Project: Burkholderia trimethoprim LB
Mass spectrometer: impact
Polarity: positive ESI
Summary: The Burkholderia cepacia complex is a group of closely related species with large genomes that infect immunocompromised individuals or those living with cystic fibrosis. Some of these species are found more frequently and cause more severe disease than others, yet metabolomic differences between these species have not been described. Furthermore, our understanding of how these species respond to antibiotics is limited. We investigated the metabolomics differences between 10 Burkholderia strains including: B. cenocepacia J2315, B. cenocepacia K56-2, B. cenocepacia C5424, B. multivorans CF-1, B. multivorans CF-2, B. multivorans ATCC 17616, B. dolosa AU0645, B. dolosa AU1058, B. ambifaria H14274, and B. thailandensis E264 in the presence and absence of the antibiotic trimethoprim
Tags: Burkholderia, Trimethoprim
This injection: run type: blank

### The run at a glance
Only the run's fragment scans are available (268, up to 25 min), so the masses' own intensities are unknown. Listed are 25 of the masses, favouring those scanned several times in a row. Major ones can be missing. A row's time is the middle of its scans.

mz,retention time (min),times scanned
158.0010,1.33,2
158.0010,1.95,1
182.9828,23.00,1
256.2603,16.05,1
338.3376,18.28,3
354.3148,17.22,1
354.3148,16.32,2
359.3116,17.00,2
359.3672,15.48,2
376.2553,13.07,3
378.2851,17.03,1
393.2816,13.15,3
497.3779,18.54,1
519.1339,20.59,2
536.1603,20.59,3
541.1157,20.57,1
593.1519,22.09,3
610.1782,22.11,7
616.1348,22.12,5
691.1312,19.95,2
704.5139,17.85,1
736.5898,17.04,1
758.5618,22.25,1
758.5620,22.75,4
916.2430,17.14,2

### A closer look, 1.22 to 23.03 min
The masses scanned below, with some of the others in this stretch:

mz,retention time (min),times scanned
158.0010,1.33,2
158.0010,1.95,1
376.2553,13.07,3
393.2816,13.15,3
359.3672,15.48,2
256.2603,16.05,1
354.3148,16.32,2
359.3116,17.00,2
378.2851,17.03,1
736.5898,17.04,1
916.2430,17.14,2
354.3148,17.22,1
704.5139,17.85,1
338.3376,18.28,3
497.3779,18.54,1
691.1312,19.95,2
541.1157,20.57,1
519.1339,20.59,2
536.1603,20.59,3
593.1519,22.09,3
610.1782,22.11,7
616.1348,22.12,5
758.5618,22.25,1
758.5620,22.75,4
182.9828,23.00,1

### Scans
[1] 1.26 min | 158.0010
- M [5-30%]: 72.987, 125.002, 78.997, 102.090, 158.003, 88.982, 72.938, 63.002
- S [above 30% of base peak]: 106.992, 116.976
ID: Ranked ion formulas (unconfirmed): C4H4N3O2S+, score 0.11.

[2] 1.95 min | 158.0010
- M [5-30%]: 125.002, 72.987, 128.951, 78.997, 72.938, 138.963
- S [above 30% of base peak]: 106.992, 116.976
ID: Ranked ion formulas (unconfirmed): C4H4N3O2S+, score 0.26.

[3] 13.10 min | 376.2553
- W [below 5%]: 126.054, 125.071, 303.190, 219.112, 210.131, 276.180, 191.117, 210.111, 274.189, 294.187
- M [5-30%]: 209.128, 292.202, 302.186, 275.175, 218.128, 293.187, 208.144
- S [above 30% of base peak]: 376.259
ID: Likely CC(C)(C)C(=O)Nc1cc(NC(=O)C(C)(C)C)cc(NC(=O)C(C)(C)C)c1 (C21H33N3O3, [M+H]+). Confidence 0.71.
Candidates for C21H33N3O3 [M+H]+, with the chance of each:
- 0.71 CC(C)(C)C(=O)Nc1cc(NC(=O)C(C)(C)C)cc(NC(=O)C(C)(C)C)c1
- 0.29 something else
Peak assignments:
- m/z 125.071 C6H9N2O+
- m/z 126.054 C6H8NO2+
- m/z 191.117 C11H15N2O+
- m/z 208.144 C11H18N3O+
- m/z 209.128 C11H17N2O2+
- m/z 210.111 C11H16NO3+
- m/z 218.128 C12H16N3O+
- m/z 219.112 C12H15N2O2+
- m/z 274.189 C16H24N3O+
- m/z 275.175 C16H23N2O2+ (*c1cc(NC(=O)C(C)(C)C)cc(NC(=O)C(C)(C)C)c1)
- m/z 292.202 C16H26N3O2+ (*Nc1cc(NC(=O)C(C)(C)C)cc(NC(=O)C(C)(C)C)c1)
- m/z 294.187 C20H24NO+
- m/z 302.186 C17H24N3O2+ (C4H10O lost)
- m/z 376.259 C21H34N3O3+ precursor

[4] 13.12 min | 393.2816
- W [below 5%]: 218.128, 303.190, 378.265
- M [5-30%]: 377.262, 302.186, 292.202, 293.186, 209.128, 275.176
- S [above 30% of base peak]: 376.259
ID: Elutes with scan 3, and the two masses fit one molecule, C21H33N3O3, as [M+H]+ there and [M+NH4]+ here. Tentatively CC(C)(C)C(=O)Nc1cc(NC(=O)C(C)(C)C)cc(NC(=O)C(C)(C)C)c1 or a related isomer (C21H33N3O3, [M+NH4]+). Confidence 0.52.
Candidates for C21H33N3O3 [M+NH4]+, with the chance of each:
- 0.39 CC(C)(C)C(=O)Nc1cc(NC(=O)C(C)(C)C)cc(NC(=O)C(C)(C)C)c1
- 0.05 N-[3,5-bis(2-methylbutanoylamino)phenyl]-2-methylbutanamide, CCC(C)C(=O)Nc1cc(NC(=O)C(C)CC)cc(NC(=O)C(C)CC)c1
- 0.56 something else
Peak assignments:
- m/z 209.128 C11H17N2O2+
- m/z 275.176 C16H23N2O2+
- m/z 292.202 C16H26N3O2+
- m/z 293.186 C16H25N2O3+
- m/z 376.259 C21H34N3O3+ (NH3 lost)

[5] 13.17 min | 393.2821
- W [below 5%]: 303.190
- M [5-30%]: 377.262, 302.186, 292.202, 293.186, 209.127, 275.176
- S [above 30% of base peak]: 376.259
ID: Appears at about the same time as scan 3, and together they fit one molecule, C21H33N3O3, as [M+H]+ there and [M+NH4]+ here. Tentatively CC(C)(C)C(=O)Nc1cc(NC(=O)C(C)(C)C)cc(NC(=O)C(C)(C)C)c1 or a related isomer (C21H33N3O3, [M+NH4]+). Confidence 0.52.
Candidates for C21H33N3O3 [M+NH4]+, with the chance of each:
- 0.39 CC(C)(C)C(=O)Nc1cc(NC(=O)C(C)(C)C)cc(NC(=O)C(C)(C)C)c1
- 0.05 N-[3,5-bis(2-methylbutanoylamino)phenyl]-2-methylbutanamide, CCC(C)C(=O)Nc1cc(NC(=O)C(C)CC)cc(NC(=O)C(C)CC)c1
- 0.56 something else
Peak assignments:
- m/z 209.127 C11H17N2O2+
- m/z 275.176 C16H23N2O2+
- m/z 292.202 C16H26N3O2+
- m/z 293.186 C16H25N2O3+
- m/z 376.259 C21H34N3O3+ (NH3 lost)

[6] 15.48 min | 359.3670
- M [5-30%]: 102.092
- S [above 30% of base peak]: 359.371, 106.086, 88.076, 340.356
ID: Tentative composition C24H48Na+. This ion alone may not settle the call.

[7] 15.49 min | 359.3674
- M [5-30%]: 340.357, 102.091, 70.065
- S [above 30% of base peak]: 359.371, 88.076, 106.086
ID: Fragments with one fitting formula: 106.086 C4H12NO2+, 88.076 C4H10NO+, 70.065 C4H8N+. Possible markers: 70.065 (proline immonium).

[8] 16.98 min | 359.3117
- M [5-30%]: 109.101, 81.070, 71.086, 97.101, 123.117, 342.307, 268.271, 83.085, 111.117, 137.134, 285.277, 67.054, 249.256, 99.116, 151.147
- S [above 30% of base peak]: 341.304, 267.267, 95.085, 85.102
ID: Likely the lipid MG 18:0 (C21H42O4, [M+H]+). Confidence 0.78.
Peak assignments:
- m/z 67.054 C5H7+
- m/z 71.086 C5H11+
- m/z 81.070 C6H9+
- m/z 83.085 C6H11+
- m/z 85.102 C6H13+
- m/z 95.085 C7H11+
- m/z 97.101 C7H13+
- m/z 99.116 C7H15+
- m/z 109.101 C8H13+
- m/z 111.117 C8H15+
- m/z 123.117 C9H15+
- m/z 137.134 C10H17+
- m/z 151.147 C11H19+
- m/z 249.256 C18H33+
- m/z 267.267 C18H35O+ (C3H8O3 lost)
- m/z 285.277 C18H37O2+ (C3H6O2 lost)
- m/z 341.304 C21H41O3+ (H2O lost)

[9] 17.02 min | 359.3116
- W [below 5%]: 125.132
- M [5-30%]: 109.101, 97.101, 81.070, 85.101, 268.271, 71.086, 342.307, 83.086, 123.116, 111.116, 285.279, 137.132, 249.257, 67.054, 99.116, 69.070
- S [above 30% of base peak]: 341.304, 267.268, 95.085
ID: Likely the lipid MG 18:0 (C21H42O4, [M+H]+). Confidence 0.78.
Peak assignments:
- m/z 67.054 C5H7+
- m/z 69.070 C5H9+
- m/z 71.086 C5H11+
- m/z 81.070 C6H9+
- m/z 83.086 C6H11+
- m/z 85.101 C6H13+
- m/z 95.085 C7H11+
- m/z 97.101 C7H13+
- m/z 99.116 C7H15+
- m/z 109.101 C8H13+
- m/z 111.116 C8H15+
- m/z 123.116 C9H15+
- m/z 125.132 C9H17+
- m/z 137.132 C10H17+
- m/z 249.257 C18H33+
- m/z 267.268 C18H35O+ (C3H8O3 lost)
- m/z 285.279 C18H37O2+ (C3H6O2 lost)
- m/z 341.304 C21H41O3+ (H2O lost)

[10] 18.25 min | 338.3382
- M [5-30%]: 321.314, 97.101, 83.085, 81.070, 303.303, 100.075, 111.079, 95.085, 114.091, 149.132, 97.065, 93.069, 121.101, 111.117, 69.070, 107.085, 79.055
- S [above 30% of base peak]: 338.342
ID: Ion C22H44NO+, likely [M+H]+ of C22H43NO; structure open. Confidence 0.93.
Peak assignments:
- m/z 69.070 C5H9+
- m/z 79.055 C6H7+
- m/z 81.070 C6H9+
- m/z 83.085 C6H11+
- m/z 93.069 C7H9+
- m/z 95.085 C7H11+
- m/z 97.065 C6H9O+
- m/z 97.101 C7H13+
- m/z 100.075 C5H10NO+
- m/z 107.085 C8H11+
- m/z 111.079 C7H11O+
- m/z 111.117 C8H15+
- m/z 114.091 C6H12NO+
- m/z 121.101 C9H13+
- m/z 149.132 C11H17+
- m/z 303.303 C22H39+ (H2O + NH3 lost)
- m/z 321.314 C22H41O+ (NH3 lost)
- m/z 338.342 C22H44NO+ precursor

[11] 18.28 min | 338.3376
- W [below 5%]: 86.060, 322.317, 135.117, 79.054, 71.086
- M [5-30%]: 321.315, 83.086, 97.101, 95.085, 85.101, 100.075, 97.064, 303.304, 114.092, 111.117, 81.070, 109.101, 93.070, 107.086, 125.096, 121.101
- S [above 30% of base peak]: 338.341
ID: Tentative composition C22H44NO+. Confidence 0.80.
Peak assignments:
- m/z 71.086 C5H11+
- m/z 79.054 C6H7+
- m/z 81.070 C6H9+
- m/z 83.086 C6H11+
- m/z 85.101 C6H13+
- m/z 86.060 C4H8NO+
- m/z 93.070 C7H9+
- m/z 95.085 C7H11+
- m/z 97.064 C6H9O+
- m/z 97.101 C7H13+
- m/z 100.075 C5H10NO+
- m/z 107.086 C8H11+
- m/z 109.101 C8H13+
- m/z 111.117 C8H15+
- m/z 114.092 C6H12NO+
- m/z 121.101 C9H13+
- m/z 125.096 C8H13O+
- m/z 135.117 C10H15+
- m/z 303.304 C22H39+ (H2O + NH3 lost)
- m/z 321.315 C22H41O+ (NH3 lost)
- m/z 338.341 C22H44NO+ precursor

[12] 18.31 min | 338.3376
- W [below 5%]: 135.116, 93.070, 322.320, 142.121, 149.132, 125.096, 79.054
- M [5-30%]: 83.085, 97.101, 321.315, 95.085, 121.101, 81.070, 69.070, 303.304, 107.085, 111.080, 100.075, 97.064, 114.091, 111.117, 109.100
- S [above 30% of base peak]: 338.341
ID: Ion C22H44NO+, likely [M+H]+ of C22H43NO; structure open. Confidence 0.94.
Peak assignments:
- m/z 69.070 C5H9+
- m/z 79.054 C6H7+
- m/z 81.070 C6H9+
- m/z 83.085 C6H11+
- m/z 93.070 C7H9+
- m/z 95.085 C7H11+
- m/z 97.064 C6H9O+
- m/z 97.101 C7H13+
- m/z 100.075 C5H10NO+
- m/z 107.085 C8H11+
- m/z 109.100 C8H13+
- m/z 111.080 C7H11O+
- m/z 111.117 C8H15+
- m/z 114.091 C6H12NO+
- m/z 121.101 C9H13+
- m/z 125.096 C8H13O+
- m/z 135.116 C10H15+
- m/z 142.121 C8H16NO+
- m/z 149.132 C11H17+
- m/z 303.304 C22H39+ (H2O + NH3 lost)
- m/z 321.315 C22H41O+ (NH3 lost)
- m/z 338.341 C22H44NO+ precursor

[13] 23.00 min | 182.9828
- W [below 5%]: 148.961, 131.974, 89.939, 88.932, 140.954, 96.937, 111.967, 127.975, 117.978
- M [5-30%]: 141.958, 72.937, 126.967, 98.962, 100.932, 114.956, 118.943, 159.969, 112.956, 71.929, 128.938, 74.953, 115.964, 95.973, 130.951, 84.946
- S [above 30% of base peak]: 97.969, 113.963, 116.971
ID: Reads as inorganic or metal-containing ion. Confidence 0.80.

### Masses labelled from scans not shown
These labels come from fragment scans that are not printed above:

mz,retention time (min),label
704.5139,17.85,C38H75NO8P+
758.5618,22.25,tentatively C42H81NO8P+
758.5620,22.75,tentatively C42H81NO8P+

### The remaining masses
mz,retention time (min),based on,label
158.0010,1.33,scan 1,no label
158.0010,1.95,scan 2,no label
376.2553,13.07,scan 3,"likely CC(C)(C)C(=O)Nc1cc(NC(=O)C(C)(C)C)cc(NC(=O)C(C)(C)C)c1, C21H33N3O3 [M+H]+, usually a lab contaminant"
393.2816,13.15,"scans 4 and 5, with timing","probably [M+NH4]+ of the molecule that gives 376.2553 (C21H33N3O3), usually a lab contaminant"
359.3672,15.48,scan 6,tentatively C24H48Na+
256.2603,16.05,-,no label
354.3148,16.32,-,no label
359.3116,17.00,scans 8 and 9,"likely MG 18:0, C21H42O4 [M+H]+"
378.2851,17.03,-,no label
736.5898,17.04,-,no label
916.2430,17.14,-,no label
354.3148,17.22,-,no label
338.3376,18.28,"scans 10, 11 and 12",probably C22H43NO [M+H]+
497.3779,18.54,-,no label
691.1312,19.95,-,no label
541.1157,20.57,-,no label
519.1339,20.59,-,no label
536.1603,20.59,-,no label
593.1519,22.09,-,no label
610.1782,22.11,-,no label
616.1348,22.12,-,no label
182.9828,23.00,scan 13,probably an inorganic or metal-containing ion

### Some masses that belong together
- At 13.07 min, 2 masses probably come from one molecule, likely CC(C)(C)C(=O)Nc1cc(NC(=O)C(C)(C)C)cc(NC(=O)C(C)(C)C)c1 (C21H33N3O3), usually a lab contaminant: 376.2553 [M+H]+ and 393.2816 [M+NH4]+.